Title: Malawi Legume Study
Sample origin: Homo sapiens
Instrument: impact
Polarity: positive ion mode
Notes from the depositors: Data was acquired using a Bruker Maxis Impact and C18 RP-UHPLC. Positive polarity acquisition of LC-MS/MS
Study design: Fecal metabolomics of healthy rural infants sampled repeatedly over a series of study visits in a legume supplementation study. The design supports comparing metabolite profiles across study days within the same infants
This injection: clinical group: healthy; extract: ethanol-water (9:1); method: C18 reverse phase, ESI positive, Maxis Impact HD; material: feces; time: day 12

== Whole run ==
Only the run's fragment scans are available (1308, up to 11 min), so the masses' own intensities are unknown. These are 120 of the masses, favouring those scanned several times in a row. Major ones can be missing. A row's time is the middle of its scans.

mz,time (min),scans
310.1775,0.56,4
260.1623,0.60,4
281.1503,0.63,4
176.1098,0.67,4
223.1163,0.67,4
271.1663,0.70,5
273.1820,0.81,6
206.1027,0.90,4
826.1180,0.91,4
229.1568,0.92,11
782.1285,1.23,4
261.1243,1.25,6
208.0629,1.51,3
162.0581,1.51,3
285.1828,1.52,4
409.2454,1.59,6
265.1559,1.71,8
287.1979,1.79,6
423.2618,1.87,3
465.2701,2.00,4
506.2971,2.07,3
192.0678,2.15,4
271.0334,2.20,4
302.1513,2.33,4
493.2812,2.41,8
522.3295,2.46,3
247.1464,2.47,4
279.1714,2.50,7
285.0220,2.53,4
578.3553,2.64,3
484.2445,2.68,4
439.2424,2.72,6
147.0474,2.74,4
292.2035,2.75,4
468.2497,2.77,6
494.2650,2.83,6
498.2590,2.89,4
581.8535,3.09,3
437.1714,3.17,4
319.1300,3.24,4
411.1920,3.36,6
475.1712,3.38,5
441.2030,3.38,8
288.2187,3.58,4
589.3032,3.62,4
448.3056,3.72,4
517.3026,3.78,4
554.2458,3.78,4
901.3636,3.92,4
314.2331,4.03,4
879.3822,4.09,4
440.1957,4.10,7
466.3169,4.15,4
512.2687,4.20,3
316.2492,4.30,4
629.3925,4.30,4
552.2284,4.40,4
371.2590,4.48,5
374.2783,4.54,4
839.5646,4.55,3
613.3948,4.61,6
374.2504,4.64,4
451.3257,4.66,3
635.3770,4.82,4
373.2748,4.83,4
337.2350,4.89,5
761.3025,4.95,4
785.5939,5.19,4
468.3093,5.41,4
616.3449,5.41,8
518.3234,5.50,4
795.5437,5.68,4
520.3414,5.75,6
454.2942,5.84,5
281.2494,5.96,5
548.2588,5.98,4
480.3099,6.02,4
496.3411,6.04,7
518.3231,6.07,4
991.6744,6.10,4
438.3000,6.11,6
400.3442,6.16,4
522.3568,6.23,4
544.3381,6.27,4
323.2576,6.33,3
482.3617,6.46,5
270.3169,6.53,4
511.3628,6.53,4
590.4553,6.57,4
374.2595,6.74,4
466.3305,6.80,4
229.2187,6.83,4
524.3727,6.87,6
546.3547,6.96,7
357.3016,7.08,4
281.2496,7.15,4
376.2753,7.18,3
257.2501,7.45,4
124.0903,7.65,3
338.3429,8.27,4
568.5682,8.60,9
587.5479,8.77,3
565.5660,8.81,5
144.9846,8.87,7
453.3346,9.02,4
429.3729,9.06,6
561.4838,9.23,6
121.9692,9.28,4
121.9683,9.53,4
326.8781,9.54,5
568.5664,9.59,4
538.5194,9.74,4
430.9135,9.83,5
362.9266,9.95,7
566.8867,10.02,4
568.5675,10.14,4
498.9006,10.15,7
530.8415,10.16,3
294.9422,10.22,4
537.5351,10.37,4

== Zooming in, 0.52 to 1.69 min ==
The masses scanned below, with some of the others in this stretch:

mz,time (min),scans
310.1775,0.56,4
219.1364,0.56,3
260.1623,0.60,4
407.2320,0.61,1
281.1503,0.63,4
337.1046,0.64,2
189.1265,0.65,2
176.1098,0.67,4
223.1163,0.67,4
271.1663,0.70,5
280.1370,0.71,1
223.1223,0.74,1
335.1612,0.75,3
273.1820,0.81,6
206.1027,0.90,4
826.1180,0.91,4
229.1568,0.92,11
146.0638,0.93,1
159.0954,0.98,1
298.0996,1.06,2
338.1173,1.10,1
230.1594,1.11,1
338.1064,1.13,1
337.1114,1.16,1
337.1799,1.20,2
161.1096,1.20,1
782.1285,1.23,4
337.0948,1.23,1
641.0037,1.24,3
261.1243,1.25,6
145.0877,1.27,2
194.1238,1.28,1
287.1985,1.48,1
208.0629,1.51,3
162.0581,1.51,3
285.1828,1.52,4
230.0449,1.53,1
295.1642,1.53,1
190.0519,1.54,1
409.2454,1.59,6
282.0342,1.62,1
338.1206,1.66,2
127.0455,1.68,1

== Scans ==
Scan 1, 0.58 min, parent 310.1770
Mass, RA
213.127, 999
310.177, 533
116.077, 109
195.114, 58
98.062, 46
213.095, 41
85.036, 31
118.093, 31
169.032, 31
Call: Ion formula probably C15H24N3O4+. Confidence 0.59.
Structure candidates for C15H23N3O4 [M+H]+, most likely first: Pro-Pro-Pro, O=C(O)C1CCCN1C(=O)C1CCCN1C(=O)C1CCCN1 0.38; not listed 0.62
Peak assignments: m/z 310.177 C15H24N3O4+ precursor; m/z 195.114 C10H15N2O2+

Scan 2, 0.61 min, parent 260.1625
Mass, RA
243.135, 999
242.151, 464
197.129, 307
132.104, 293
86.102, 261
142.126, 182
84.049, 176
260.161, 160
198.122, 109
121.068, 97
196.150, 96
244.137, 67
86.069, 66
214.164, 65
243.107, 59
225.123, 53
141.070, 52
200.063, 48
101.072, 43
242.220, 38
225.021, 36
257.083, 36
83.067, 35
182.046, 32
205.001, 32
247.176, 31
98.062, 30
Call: C11H22N3O4+; most likely C11H21N3O4 as [M+H]+. No structure assigned. A better scan would help confirm this. Confidence 0.70.
Peak assignments: m/z 260.161 C11H22N3O4+ precursor; m/z 243.135 C11H19N2O4+ loss of NH3; m/z 242.151 C11H20N3O3+ loss of H2O; m/z 225.123 C11H17N2O3+ loss of H2O + NH3; m/z 198.122 C9H16N3O2+ loss of C2H6O2; m/z 197.129 C10H17N2O2+ loss of CH5NO2; m/z 101.072 C4H9N2O+

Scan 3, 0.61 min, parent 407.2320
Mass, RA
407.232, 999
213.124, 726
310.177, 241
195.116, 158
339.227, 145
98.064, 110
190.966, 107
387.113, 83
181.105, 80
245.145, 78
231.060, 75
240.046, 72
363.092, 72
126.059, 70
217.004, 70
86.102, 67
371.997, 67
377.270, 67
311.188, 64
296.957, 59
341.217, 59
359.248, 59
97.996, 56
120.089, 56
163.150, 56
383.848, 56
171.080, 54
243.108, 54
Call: C20H31N4O5+; most likely C20H30N4O5 as [M+H]+. No structure assigned. A better scan would help confirm this. Confidence 0.71.
Structure candidates for C20H30N4O5 [M+H]+, most likely first: O=C(OC(=O)C1CCCN1C(=O)C1CCCN1)C1CCCN1C(=O)C1CCCN1 0.10; O=C(O)C1CCCN1C(=O)C1CCCN1C(=O)C1CCCN1C(=O)C1CCCN1 (in silico) 0.08; not listed 0.82
Peak assignments: m/z 407.232 C20H31N4O5+ precursor; m/z 341.217 C16H29N4O4+ loss of C4H2O; m/z 339.227 C18H31N2O4+ loss of C2N2O; m/z 311.188 C18H23N4O+; m/z 310.177 C15H24N3O4+ loss of C5H7NO; m/z 243.108 C9H15N4O4+; m/z 213.124 C10H17N2O3+; m/z 195.116 C15H15+; m/z 171.080 C12H11O+

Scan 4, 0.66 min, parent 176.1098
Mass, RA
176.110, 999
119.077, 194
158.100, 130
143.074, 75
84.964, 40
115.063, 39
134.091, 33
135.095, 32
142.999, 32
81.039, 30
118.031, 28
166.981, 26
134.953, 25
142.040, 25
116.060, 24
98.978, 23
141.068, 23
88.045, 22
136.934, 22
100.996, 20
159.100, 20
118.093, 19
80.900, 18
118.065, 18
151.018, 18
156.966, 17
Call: Ion formula probably C8H18NOS+. A better scan would help confirm this.

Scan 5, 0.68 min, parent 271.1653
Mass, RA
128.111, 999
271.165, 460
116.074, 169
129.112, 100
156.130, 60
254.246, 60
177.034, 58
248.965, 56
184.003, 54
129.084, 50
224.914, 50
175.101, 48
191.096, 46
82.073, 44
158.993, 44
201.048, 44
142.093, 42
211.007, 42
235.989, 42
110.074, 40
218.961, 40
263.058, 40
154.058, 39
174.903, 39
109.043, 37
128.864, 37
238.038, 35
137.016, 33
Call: Ion formula probably C13H23N2O4+. Much of the strong signal is not assigned to this ion.

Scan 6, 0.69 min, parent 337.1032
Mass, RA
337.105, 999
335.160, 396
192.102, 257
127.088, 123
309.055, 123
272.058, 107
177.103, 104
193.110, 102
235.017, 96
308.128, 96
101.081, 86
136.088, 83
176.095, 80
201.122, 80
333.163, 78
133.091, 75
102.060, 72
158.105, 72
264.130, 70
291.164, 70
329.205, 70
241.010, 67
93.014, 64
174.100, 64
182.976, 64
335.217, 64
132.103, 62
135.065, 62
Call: Ion formula probably C18H18NaO5+. This ion alone may not settle the call. Much of the strong signal is not assigned to this ion.

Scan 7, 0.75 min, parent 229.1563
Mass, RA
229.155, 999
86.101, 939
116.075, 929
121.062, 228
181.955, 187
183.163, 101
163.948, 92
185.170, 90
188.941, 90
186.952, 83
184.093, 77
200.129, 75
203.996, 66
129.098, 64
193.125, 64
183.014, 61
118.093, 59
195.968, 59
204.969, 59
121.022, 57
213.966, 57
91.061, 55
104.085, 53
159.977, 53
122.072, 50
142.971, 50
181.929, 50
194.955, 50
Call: Composition C11H21N2O3+; not identified further. A better scan would help confirm this. Much of the strong signal is not assigned to this ion.

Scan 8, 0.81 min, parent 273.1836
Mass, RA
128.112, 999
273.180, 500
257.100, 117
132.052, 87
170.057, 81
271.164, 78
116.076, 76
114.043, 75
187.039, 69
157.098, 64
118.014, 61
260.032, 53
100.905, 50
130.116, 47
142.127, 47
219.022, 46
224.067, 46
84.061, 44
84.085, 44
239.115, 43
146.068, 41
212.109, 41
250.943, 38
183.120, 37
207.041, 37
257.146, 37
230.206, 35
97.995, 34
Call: Ion formula probably C13H25N2O4+. A better scan would help confirm this. Much of the strong signal is not assigned to this ion.

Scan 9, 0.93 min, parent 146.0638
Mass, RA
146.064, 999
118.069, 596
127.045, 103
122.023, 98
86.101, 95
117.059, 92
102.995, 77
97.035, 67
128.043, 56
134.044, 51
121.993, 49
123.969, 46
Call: C6H12NOS+; most likely C6H11NOS as [M+H]+. No structure assigned. Confidence 0.74.
Structure candidates for C6H11NOS [M+H]+, most likely first: 3,5,5-trimethyl-1,3-thiazolidin-4-one, CN1CSC(C)(C)C1=O 0.13; 6,6-dimethylthiomorpholin-2-one, CC1(C)CNCC(=O)S1 0.04; 4-sulfanylpiperidine-1-carbaldehyde, O=CN1CCC(S)CC1 0.03; not listed 0.80
Peak assignments: m/z 146.064 C6H12NOS+ precursor; m/z 118.069 C5H12NS+ loss of CO

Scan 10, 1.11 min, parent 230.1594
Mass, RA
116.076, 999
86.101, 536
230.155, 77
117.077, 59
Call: Ion formula probably C11H21N2O3+. What was isolated is the M+1 isotope of that ion.

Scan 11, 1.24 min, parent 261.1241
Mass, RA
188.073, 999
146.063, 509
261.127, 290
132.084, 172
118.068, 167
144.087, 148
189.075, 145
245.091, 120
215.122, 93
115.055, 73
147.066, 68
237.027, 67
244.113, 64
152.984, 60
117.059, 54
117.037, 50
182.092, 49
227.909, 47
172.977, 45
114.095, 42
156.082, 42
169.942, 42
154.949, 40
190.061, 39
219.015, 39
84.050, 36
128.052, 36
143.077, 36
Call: Composition C14H17N2O3+; not identified further. Much of the strong signal is not assigned to this ion.

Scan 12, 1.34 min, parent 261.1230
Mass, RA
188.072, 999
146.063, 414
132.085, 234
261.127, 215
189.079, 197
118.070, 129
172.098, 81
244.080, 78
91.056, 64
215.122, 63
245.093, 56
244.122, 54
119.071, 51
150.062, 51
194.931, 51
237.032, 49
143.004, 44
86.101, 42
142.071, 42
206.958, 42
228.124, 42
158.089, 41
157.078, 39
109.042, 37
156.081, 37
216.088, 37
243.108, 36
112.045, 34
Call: C14H17N2O3+; most likely C14H16N2O3 as [M+H]+. No structure assigned. Confidence 0.96. Likely class: Indoles and derivatives.
Structure candidates for C14H16N2O3 [M+H]+, most likely first: 3-(1H-indol-3-yl)-2-(2-oxopropylamino)propanoic acid, CC(=O)CNC(Cc1c[nH]c2ccccc12)C(=O)O 0.38; not listed 0.62
Peak assignments: m/z 245.093 C13H13N2O3+ loss of CH4; m/z 188.072 C11H10NO2+ loss of C3H7NO; m/z 172.098 C8H14NO3+ loss of C6H3N

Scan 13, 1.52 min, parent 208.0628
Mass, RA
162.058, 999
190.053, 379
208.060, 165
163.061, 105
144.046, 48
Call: Ranked ion formulas (unconfirmed): C7H14NO4S+ 0.77. If right, neutral C7H13NO4S, [M+H]+. Assuming C7H14NO4S+: fragment formulas: 190.053 C7H12NO3S+, 162.058 C6H12NO2S+. Losses from the precursor: H2O to 190.053, CH2O2 to 162.058.

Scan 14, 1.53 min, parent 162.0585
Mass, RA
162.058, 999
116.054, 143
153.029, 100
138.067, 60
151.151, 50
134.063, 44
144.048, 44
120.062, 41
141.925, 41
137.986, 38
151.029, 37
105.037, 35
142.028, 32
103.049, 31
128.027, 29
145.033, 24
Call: C6H12NO2S+; most likely C6H11NO2S as [M+H]+. No structure assigned.

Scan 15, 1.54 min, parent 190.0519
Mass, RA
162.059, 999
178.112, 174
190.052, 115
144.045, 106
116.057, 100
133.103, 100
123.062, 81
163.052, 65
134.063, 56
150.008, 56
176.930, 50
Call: C7H12NO3S+; most likely C7H11NO3S as [M+H]+. No structure assigned. A better scan would help confirm this. Confidence 0.82.
Structure candidates for C7H11NO3S [M+H]+, most likely first: CC(NC1CCSC1=O)C(=O)O 0.09; CC1(C)SCC(C(=O)O)N1C=O 0.08; 3-[formyl(methyl)amino]thiolane-3-carboxylic acid, CN(C=O)C1(C(=O)O)CCSC1 0.04; 3-formyl-5,5-dimethyl-1,3-thiazolidine-4-carboxylic acid, CC1(C)SCN(C=O)C1C(=O)O 0.03; 6,6-dimethyl-5-oxothiomorpholine-3-carboxylic acid, CC1(C)SCC(C(=O)O)NC1=O 0.03; not listed 0.73
Peak assignments: m/z 190.052 C7H12NO3S+ precursor; m/z 162.059 C6H12NO2S+ loss of CO; m/z 134.063 C5H12NOS+ loss of C2O2

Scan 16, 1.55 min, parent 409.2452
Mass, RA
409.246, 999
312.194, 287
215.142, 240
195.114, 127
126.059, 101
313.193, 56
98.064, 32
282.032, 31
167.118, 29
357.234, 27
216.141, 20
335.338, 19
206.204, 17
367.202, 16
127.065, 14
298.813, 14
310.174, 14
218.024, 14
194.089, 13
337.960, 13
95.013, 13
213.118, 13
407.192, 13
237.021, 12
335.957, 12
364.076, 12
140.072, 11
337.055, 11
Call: C20H33N4O5+; most likely C20H32N4O5 as [M+H]+. No structure assigned. Confidence 0.96. Likely class: Polypeptides.
Structure candidates for C20H32N4O5 [M+H]+, most likely first: CC(C)C(NC(=O)C1CCCN1C(=O)C1CCCN1C(=O)C1CCCN1)C(=O)O (in silico) 0.23; not listed 0.77
Peak assignments: m/z 409.246 C20H33N4O5+ precursor; m/z 313.193 C19H25N2O2+; m/z 310.174 C15H24N3O4+ loss of C5H9NO; m/z 213.118 C5H17N4O5+; m/z 195.114 C10H15N2O2+; m/z 167.118 C9H15N2O+; m/z 95.013 C5H3O2+

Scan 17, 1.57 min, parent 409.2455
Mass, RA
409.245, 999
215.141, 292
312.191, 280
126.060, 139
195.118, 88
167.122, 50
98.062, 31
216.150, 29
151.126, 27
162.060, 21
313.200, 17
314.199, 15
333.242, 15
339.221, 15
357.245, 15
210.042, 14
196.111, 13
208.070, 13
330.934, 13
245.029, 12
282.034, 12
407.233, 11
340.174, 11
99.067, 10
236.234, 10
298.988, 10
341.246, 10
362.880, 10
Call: C20H33N4O5+; most likely C20H32N4O5 as [M+H]+. No structure assigned. Confidence 0.96. Likely class: Polypeptides.
Structure candidates for C20H32N4O5 [M+H]+, most likely first: CC(C)C(NC(=O)C1CCCN1C(=O)C1CCCN1C(=O)C1CCCN1)C(=O)O (in silico) 0.23; not listed 0.77
Peak assignments: m/z 409.245 C20H33N4O5+ precursor; m/z 312.191 C15H26N3O4+ loss of C5H7NO; m/z 216.150 C13H18N3+; m/z 196.111 C14H14N+; m/z 195.118 C15H15+

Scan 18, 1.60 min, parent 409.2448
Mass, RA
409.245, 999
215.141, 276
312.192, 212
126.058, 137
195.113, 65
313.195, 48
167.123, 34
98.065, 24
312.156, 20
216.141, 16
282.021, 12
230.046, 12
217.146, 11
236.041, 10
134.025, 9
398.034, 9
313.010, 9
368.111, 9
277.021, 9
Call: Ion formula probably C20H33N4O5+. A better scan would help confirm this. Confidence 0.79.
Peak assignments: m/z 409.245 C20H33N4O5+ precursor; m/z 312.192 C15H26N3O4+ loss of C5H7NO; m/z 312.156 C14H22N3O5+ loss of C6H11N; m/z 195.113 C10H15N2O2+

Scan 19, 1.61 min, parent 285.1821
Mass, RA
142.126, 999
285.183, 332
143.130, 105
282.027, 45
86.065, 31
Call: Ion formula probably C14H25N2O4+. A better scan would help confirm this. Much of the strong signal is not assigned to this ion.

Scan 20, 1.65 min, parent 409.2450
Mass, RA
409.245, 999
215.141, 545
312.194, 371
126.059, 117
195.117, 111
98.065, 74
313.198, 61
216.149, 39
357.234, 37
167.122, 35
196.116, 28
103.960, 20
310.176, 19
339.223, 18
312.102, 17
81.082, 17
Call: C20H33N4O5+; most likely C20H32N4O5 as [M+H]+. No structure assigned. Confidence 0.96. Likely class: Polypeptides.
Structure candidates for C20H32N4O5 [M+H]+, most likely first: CC(C)C(NC(=O)C1CCCN1C(=O)C1CCCN1C(=O)C1CCCN1)C(=O)O (in silico) 0.23; not listed 0.77
Peak assignments: m/z 409.245 C20H33N4O5+ precursor; m/z 216.149 C13H18N3+; m/z 195.117 C15H15+

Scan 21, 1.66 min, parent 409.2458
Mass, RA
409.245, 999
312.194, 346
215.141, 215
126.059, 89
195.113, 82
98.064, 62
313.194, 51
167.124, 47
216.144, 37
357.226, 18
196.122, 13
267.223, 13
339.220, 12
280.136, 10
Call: C20H33N4O5+; most likely C20H32N4O5 as [M+H]+. No structure assigned. Confidence 0.98. Likely class: Polypeptides.
Structure candidates for C20H32N4O5 [M+H]+, most likely first: CC(C)C(NC(=O)C1CCCN1C(=O)C1CCCN1C(=O)C1CCCN1)C(=O)O (in silico) 0.23; not listed 0.77
Peak assignments: m/z 409.245 C20H33N4O5+ precursor; m/z 195.113 C10H15N2O2+

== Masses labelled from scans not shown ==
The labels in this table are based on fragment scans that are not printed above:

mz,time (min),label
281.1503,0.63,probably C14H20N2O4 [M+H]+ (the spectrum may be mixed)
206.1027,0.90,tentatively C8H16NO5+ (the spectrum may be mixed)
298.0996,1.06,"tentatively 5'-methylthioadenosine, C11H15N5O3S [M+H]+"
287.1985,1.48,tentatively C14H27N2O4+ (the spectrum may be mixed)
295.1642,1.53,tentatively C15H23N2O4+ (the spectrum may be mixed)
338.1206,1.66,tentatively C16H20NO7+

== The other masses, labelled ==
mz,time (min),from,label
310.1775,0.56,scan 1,tentatively C15H24N3O4+
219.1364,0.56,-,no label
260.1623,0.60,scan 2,probably C11H21N3O4 [M+H]+
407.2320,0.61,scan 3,probably C20H30N4O5 [M+H]+
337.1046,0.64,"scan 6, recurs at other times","tentatively C18H18NaO5+ (the spectrum may be mixed) (perhaps background, or a peak's tail)"
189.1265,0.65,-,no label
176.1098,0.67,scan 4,tentatively C8H18NOS+
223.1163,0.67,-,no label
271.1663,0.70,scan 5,tentatively C13H23N2O4+ (the spectrum may be mixed)
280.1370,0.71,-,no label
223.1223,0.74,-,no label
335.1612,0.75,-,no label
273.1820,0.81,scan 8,tentatively C13H25N2O4+ (the spectrum may be mixed)
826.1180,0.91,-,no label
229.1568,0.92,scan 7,probably C11H21N2O3+ (the spectrum may be mixed)
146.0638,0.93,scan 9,probably C6H11NOS [M+H]+
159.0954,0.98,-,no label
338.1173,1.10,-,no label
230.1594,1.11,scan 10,perhaps an isotope peak of C11H21N2O3+
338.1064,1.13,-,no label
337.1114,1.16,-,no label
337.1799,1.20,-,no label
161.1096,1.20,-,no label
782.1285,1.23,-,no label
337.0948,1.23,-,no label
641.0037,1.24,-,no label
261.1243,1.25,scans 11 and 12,probably C14H16N2O3 [M+H]+
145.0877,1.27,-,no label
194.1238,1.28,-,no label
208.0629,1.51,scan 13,no label
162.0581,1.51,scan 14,probably C6H11NO2S [M+H]+
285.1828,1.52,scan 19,tentatively C14H25N2O4+ (the spectrum may be mixed)
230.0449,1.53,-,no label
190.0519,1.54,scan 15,probably C7H11NO3S [M+H]+
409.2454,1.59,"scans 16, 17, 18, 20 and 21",probably C20H32N4O5 [M+H]+
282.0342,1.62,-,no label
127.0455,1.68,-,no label